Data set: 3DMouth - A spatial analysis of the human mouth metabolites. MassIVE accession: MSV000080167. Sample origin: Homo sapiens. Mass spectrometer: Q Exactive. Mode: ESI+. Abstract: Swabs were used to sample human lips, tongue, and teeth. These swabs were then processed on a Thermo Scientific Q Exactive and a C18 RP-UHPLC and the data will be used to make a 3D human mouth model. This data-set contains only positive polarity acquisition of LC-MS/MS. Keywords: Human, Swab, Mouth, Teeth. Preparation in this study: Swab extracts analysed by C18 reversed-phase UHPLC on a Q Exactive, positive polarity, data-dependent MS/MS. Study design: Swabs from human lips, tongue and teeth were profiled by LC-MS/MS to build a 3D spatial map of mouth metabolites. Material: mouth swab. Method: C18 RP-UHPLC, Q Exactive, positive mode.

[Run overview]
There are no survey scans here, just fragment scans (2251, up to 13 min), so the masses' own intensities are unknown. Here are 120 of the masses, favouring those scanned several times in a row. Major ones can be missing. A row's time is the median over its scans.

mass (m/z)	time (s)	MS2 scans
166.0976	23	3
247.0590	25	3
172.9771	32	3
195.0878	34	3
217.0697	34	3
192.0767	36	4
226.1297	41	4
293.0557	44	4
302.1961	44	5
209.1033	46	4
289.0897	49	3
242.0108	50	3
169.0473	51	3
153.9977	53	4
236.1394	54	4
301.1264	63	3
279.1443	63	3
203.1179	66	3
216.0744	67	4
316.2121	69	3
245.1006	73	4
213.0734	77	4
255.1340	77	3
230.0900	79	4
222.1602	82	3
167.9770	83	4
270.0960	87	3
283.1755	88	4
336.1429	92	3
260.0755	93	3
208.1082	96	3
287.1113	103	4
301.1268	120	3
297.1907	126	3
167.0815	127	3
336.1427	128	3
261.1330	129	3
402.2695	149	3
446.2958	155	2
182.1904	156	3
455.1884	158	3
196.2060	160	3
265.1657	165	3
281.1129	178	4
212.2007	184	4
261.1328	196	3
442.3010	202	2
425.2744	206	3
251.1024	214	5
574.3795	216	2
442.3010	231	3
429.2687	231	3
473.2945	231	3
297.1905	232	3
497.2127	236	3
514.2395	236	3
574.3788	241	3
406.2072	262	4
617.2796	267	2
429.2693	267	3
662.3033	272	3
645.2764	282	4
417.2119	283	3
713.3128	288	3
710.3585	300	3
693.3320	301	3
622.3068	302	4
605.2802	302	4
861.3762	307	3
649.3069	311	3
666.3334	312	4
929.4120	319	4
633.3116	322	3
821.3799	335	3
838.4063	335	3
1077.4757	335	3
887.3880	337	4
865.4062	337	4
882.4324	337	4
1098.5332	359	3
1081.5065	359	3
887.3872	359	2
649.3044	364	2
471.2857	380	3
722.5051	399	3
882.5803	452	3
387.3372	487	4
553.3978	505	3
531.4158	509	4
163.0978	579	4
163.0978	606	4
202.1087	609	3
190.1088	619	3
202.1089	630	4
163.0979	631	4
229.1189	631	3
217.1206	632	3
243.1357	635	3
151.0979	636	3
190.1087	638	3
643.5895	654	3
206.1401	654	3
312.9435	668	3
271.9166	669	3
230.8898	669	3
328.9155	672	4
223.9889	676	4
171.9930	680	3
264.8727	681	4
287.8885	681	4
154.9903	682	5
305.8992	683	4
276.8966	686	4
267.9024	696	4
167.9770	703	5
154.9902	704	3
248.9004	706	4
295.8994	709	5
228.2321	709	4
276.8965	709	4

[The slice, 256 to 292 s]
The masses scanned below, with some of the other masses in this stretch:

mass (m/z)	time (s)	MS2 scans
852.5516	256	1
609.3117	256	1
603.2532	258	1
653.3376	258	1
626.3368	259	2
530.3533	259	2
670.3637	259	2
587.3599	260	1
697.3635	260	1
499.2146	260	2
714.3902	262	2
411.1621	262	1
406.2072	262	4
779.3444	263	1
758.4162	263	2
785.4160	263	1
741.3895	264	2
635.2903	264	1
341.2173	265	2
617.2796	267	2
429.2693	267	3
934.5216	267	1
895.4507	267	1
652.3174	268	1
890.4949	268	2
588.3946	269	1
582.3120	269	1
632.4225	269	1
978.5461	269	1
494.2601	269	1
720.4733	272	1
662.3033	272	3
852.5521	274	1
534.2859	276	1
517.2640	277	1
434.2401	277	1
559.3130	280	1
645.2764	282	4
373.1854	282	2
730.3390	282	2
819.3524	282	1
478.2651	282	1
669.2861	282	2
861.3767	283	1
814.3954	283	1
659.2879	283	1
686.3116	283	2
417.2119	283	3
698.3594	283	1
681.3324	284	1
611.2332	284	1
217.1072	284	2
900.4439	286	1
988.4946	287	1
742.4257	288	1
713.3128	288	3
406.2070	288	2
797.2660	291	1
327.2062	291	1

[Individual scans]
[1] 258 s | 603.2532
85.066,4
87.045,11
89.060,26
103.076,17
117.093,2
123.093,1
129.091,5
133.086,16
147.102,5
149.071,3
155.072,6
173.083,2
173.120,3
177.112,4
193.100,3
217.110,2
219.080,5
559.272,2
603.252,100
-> Small ions: 129.091 C7H13O2+, 103.076 C5H11O2+, 89.060 C4H9O2+, 87.045 C4H7O2+.

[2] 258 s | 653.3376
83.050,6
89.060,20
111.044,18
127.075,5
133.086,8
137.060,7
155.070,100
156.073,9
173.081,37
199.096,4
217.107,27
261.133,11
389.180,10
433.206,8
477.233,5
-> The ion is C30H53O15+.

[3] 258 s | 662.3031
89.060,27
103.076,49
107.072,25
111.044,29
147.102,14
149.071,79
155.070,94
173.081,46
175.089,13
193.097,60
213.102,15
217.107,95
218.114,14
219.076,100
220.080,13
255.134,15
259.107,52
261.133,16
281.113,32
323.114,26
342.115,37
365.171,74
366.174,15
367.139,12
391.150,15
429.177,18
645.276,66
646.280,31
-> Best ion formula, uncertain: C31H44N5O11+.

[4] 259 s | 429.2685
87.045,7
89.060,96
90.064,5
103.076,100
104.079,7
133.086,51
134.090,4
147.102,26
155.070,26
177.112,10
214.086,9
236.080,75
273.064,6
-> Ion C19H41O10+, likely [M+H]+ of C19H40O10; structure open.
Chance of each structure for C19H40O10 [M+H]+:
- nonaethylene glycol monomethyl ether, COCCOCCOCCOCCOCCOCCOCCOCCOCCO 23%
- not listed 77%

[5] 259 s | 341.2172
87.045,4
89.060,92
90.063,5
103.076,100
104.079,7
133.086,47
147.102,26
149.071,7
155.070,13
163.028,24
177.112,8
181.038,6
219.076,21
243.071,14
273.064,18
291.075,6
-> Tentatively COCCOCCOCCOCCOCCOCCOCCO or a related isomer (C15H32O8, [M+H]+).
Chance of each structure for C15H32O8 [M+H]+:
- COCCOCCOCCOCCOCCOCCOCCO 27%
- not listed 73%

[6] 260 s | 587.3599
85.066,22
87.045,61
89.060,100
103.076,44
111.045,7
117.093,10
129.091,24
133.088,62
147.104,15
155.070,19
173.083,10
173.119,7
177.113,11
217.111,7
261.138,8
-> Small ions: 129.091 C7H13O2+, 103.076 C5H11O2+, 89.060 C4H9O2+.

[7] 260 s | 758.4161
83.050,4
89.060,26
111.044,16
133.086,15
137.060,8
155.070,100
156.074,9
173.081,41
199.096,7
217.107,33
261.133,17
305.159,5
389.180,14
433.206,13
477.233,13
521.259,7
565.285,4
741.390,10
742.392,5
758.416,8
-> Precursor loses NH3 to 741.390. Best ion formula, uncertain: C34H64NO17+.

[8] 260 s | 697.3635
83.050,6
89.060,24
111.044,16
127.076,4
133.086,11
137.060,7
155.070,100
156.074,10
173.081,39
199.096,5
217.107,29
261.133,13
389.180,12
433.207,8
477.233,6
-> Best ion formula, uncertain: C32H57O16+. Another ion of the same compound would help confirm this.

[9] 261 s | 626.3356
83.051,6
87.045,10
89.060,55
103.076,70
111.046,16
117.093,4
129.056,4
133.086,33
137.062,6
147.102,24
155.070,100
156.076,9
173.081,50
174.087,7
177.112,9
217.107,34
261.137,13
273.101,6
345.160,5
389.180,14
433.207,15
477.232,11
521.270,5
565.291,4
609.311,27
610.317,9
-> Precursor loses NH3 to 609.311. Ion C28H52NO14+, likely [M+NH4]+ of C28H48O14; structure open. Class: Carboxylic acids and derivatives.

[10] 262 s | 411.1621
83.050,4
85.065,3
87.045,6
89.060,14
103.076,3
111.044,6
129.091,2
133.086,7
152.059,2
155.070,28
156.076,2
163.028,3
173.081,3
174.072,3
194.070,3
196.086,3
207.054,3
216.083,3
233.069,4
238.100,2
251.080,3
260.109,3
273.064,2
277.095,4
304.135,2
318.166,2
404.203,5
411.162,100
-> Tentatively 1,4,7,14,17-pentaoxacyclotricosane-8,13,18,23-tetrone, O=C1CCCCC(=O)OCCOC(=O)CCCCC(=O)OCCOCCO1 or a related isomer (C18H28O9, [M+Na]+). Another ion of the same compound would help confirm this.

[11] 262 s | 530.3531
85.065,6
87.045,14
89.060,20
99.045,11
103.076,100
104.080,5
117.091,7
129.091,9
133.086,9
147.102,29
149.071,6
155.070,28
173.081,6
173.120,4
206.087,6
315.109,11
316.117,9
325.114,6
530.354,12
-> Best ion formula, uncertain: C24H52NO11+.

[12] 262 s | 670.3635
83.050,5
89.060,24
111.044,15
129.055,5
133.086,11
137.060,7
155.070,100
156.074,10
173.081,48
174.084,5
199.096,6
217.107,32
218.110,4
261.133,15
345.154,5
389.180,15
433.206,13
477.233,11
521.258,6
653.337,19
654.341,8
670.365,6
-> Ion C30H56NO15+, likely [M+NH4]+ of C30H52O15; structure open.

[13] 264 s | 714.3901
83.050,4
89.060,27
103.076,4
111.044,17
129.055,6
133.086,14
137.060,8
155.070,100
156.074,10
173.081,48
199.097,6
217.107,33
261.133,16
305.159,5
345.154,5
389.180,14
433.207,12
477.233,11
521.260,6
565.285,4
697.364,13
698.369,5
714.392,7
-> Ion C32H60NO16+, likely [M+NH4]+ of C32H56O16; structure open.

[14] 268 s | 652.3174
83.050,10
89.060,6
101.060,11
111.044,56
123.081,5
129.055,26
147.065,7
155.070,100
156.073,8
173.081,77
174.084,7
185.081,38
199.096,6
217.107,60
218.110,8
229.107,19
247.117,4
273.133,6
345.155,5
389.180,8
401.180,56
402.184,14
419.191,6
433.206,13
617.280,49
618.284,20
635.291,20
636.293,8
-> Ion C29H50NO15+, likely [M+NH4]+ of C29H46O15; structure open.

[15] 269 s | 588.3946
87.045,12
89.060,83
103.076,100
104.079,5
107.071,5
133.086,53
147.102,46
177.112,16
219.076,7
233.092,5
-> Ion C27H58NO12+, likely [M+NH4]+ of C27H54O12; structure open.

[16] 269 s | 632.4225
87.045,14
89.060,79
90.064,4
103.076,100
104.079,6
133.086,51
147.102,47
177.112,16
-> The ion is C29H62NO13+.

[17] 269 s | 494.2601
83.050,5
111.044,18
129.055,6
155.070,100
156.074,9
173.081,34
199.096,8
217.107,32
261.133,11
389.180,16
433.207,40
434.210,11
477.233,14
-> Ion C22H40NO11+, likely [M+NH4]+ of C22H36O11; structure open.

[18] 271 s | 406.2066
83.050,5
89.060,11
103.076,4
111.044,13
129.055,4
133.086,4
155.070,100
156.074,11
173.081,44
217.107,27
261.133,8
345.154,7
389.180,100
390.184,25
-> Comes out with scan 10, and the two masses fit one molecule, C18H28O9, as [M+Na]+ there and [M+NH4]+ here. Precursor loses NH3 to 389.180. Tentatively 1,4,7,14,17-pentaoxacyclotricosane-8,13,18,23-tetrone, O=C1CCCCC(=O)OCCOC(=O)CCCCC(=O)OCCOCCO1 or a related isomer (C18H28O9, [M+NH4]+). Class: Carboxylic acids and derivatives.
Chance of each structure for C18H28O9 [M+NH4]+:
- 1,4,7,14,17-pentaoxacyclotricosane-8,13,18,23-tetrone, O=C1CCCCC(=O)OCCOC(=O)CCCCC(=O)OCCOCCO1 38%
- not listed 62%

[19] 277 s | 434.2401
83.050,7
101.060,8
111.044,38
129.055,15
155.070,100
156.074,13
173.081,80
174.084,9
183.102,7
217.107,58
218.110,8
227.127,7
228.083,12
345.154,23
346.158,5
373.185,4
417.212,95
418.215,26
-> Ion C20H36NO9+, likely [M+NH4]+ of C20H32O9; structure open.
Chance of each structure for C20H32O9 [M+NH4]+:
- O=C1CCCCC(=O)OCCOCCOC(=O)CCCCC(=O)OCCCCO1 (in silico) 15%
- not listed 85%

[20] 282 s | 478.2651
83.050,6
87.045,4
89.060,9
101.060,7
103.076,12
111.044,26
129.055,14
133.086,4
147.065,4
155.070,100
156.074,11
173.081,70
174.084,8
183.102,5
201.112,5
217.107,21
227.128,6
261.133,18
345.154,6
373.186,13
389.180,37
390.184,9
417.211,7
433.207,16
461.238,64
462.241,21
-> Ion C22H40NO10+, likely [M+NH4]+ of C22H36O10; structure open.

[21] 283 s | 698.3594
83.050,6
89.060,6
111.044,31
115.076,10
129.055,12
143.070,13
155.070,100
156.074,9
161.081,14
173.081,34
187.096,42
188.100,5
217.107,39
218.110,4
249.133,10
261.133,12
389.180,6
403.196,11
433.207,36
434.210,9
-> Ion C31H56NO16+, likely [M+NH4]+ of C31H52O16; structure open.

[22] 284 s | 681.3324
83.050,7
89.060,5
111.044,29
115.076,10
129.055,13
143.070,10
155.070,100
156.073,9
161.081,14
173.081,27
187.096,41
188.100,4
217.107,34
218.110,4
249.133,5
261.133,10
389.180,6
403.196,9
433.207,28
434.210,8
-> Appears at about the same time as scan 21, and the two masses fit one molecule, C31H52O16, as [M+NH4]+ there and [M+H]+ here. So this ion is probably C31H53O16+.

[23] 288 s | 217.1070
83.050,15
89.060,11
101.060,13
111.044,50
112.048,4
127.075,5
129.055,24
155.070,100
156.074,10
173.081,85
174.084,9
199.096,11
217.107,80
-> The ion is C10H17O5+. May be an in-source fragment.

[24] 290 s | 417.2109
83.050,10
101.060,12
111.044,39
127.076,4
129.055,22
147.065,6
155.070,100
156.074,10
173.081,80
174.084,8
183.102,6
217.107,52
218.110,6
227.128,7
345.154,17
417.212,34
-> The ion is C20H33O9+. May be an in-source fragment.

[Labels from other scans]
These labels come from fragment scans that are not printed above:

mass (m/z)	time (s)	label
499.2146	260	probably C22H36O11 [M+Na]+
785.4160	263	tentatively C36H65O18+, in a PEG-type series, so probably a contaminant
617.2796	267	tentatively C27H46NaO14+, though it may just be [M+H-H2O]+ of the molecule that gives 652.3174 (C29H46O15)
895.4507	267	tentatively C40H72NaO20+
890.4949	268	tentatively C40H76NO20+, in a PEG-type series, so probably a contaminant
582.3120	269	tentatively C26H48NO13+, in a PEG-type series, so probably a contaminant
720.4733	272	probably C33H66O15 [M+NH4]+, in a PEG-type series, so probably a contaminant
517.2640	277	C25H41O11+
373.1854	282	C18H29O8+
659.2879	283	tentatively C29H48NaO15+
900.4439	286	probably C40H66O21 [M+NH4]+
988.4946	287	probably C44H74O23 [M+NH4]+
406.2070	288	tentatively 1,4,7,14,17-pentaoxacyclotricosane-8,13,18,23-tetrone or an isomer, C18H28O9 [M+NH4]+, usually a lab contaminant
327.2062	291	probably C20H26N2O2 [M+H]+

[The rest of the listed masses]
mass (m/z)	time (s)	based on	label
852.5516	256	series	likely a PEG-type polymer or detergent, one of a series with steps of C2H4O
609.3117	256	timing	probably [M+H]+ of the molecule that gives 626.3368 (C28H48O14), in a PEG-type series, so probably a contaminant
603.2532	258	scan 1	not assigned
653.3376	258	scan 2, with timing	probably [M+H]+ of the molecule that gives 670.3637 (C30H52O15), in a PEG-type series, so probably a contaminant
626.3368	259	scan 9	probably C28H48O14 [M+NH4]+, in a PEG-type series, so probably a contaminant
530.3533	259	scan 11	tentatively C24H52NO11+, in a PEG-type series, so probably a contaminant
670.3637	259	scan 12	probably C30H52O15 [M+NH4]+, in a PEG-type series, so probably a contaminant
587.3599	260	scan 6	not assigned
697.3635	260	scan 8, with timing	probably [M+H]+ of the molecule that gives 714.3902 (C32H56O16), in a PEG-type series, so probably a contaminant
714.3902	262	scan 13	probably C32H56O16 [M+NH4]+, in a PEG-type series, so probably a contaminant
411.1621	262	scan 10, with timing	probably [M+Na]+ of the molecule that gives 406.2072 (C18H28O9), usually a lab contaminant
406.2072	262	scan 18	tentatively 1,4,7,14,17-pentaoxacyclotricosane-8,13,18,23-tetrone or an isomer, C18H28O9 [M+NH4]+, usually a lab contaminant
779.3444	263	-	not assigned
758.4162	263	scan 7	tentatively C34H64NO17+, in a PEG-type series, so probably a contaminant
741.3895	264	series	likely a PEG-type polymer or detergent, one of a series with steps of C2H4O
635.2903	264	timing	probably [M+H]+ of the molecule that gives 652.3174 (C29H46O15)
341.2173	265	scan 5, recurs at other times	tentatively COCCOCCOCCOCCOCCOCCOCCO or an isomer, C15H32O8 [M+H]+, usually a lab contaminant (perhaps background, or a peak's tail)
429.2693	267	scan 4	probably C19H40O10 [M+H]+
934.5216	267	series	likely a PEG-type polymer or detergent, one of a series with steps of C2H4O
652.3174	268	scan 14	probably C29H46O15 [M+NH4]+
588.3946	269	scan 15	probably C27H54O12 [M+NH4]+, in a PEG-type series, so probably a contaminant
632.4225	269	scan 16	C29H62NO13+, in a PEG-type series, so probably a contaminant
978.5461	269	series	likely a PEG-type polymer or detergent, one of a series with steps of C2H4O
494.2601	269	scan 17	probably C22H36O11 [M+NH4]+, in a PEG-type series, so probably a contaminant
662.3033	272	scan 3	tentatively C31H44N5O11+
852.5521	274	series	likely a PEG-type polymer or detergent, one of a series with steps of C2H4O
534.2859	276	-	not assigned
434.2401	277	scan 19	probably C20H32O9 [M+NH4]+
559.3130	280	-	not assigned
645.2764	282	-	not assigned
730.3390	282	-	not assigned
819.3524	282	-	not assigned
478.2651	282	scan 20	probably C22H36O10 [M+NH4]+
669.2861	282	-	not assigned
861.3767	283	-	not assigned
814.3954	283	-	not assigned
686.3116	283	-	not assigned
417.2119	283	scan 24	C20H33O9+
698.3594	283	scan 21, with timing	probably [M+NH4]+ of the molecule that gives 681.3324 (C31H52O16)
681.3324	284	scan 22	probably C31H52O16 [M+H]+
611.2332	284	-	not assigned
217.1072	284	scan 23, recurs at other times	C10H17O5+ (perhaps background, or a peak's tail)
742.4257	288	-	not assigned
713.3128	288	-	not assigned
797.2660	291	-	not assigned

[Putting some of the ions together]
- At 259 s, 2 masses probably come from one molecule, C28H48O14, in a PEG-type series, so probably a contaminant: 626.3368 [M+NH4]+ and 609.3117 [M+H]+.
- At 259 s, 2 masses probably come from one molecule, C30H52O15, in a PEG-type series, so probably a contaminant: 670.3637 [M+NH4]+ and 653.3376 [M+H]+.
- At 262 s, 2 masses probably come from one molecule, C32H56O16, in a PEG-type series, so probably a contaminant: 714.3902 [M+NH4]+ and 697.3635 [M+H]+.
- At 262 s, 2 masses probably come from one molecule, tentatively 1,4,7,14,17-pentaoxacyclotricosane-8,13,18,23-tetrone or an isomer (C18H28O9), usually a lab contaminant: 406.2072 [M+NH4]+ and 411.1621 [M+Na]+.
- At 268 s, 2 masses probably come from one molecule, C29H46O15: 652.3174 [M+NH4]+ and 635.2903 [M+H]+.
- At 284 s, 2 masses probably come from one molecule, C31H52O16: 681.3324 [M+H]+ and 698.3594 [M+NH4]+.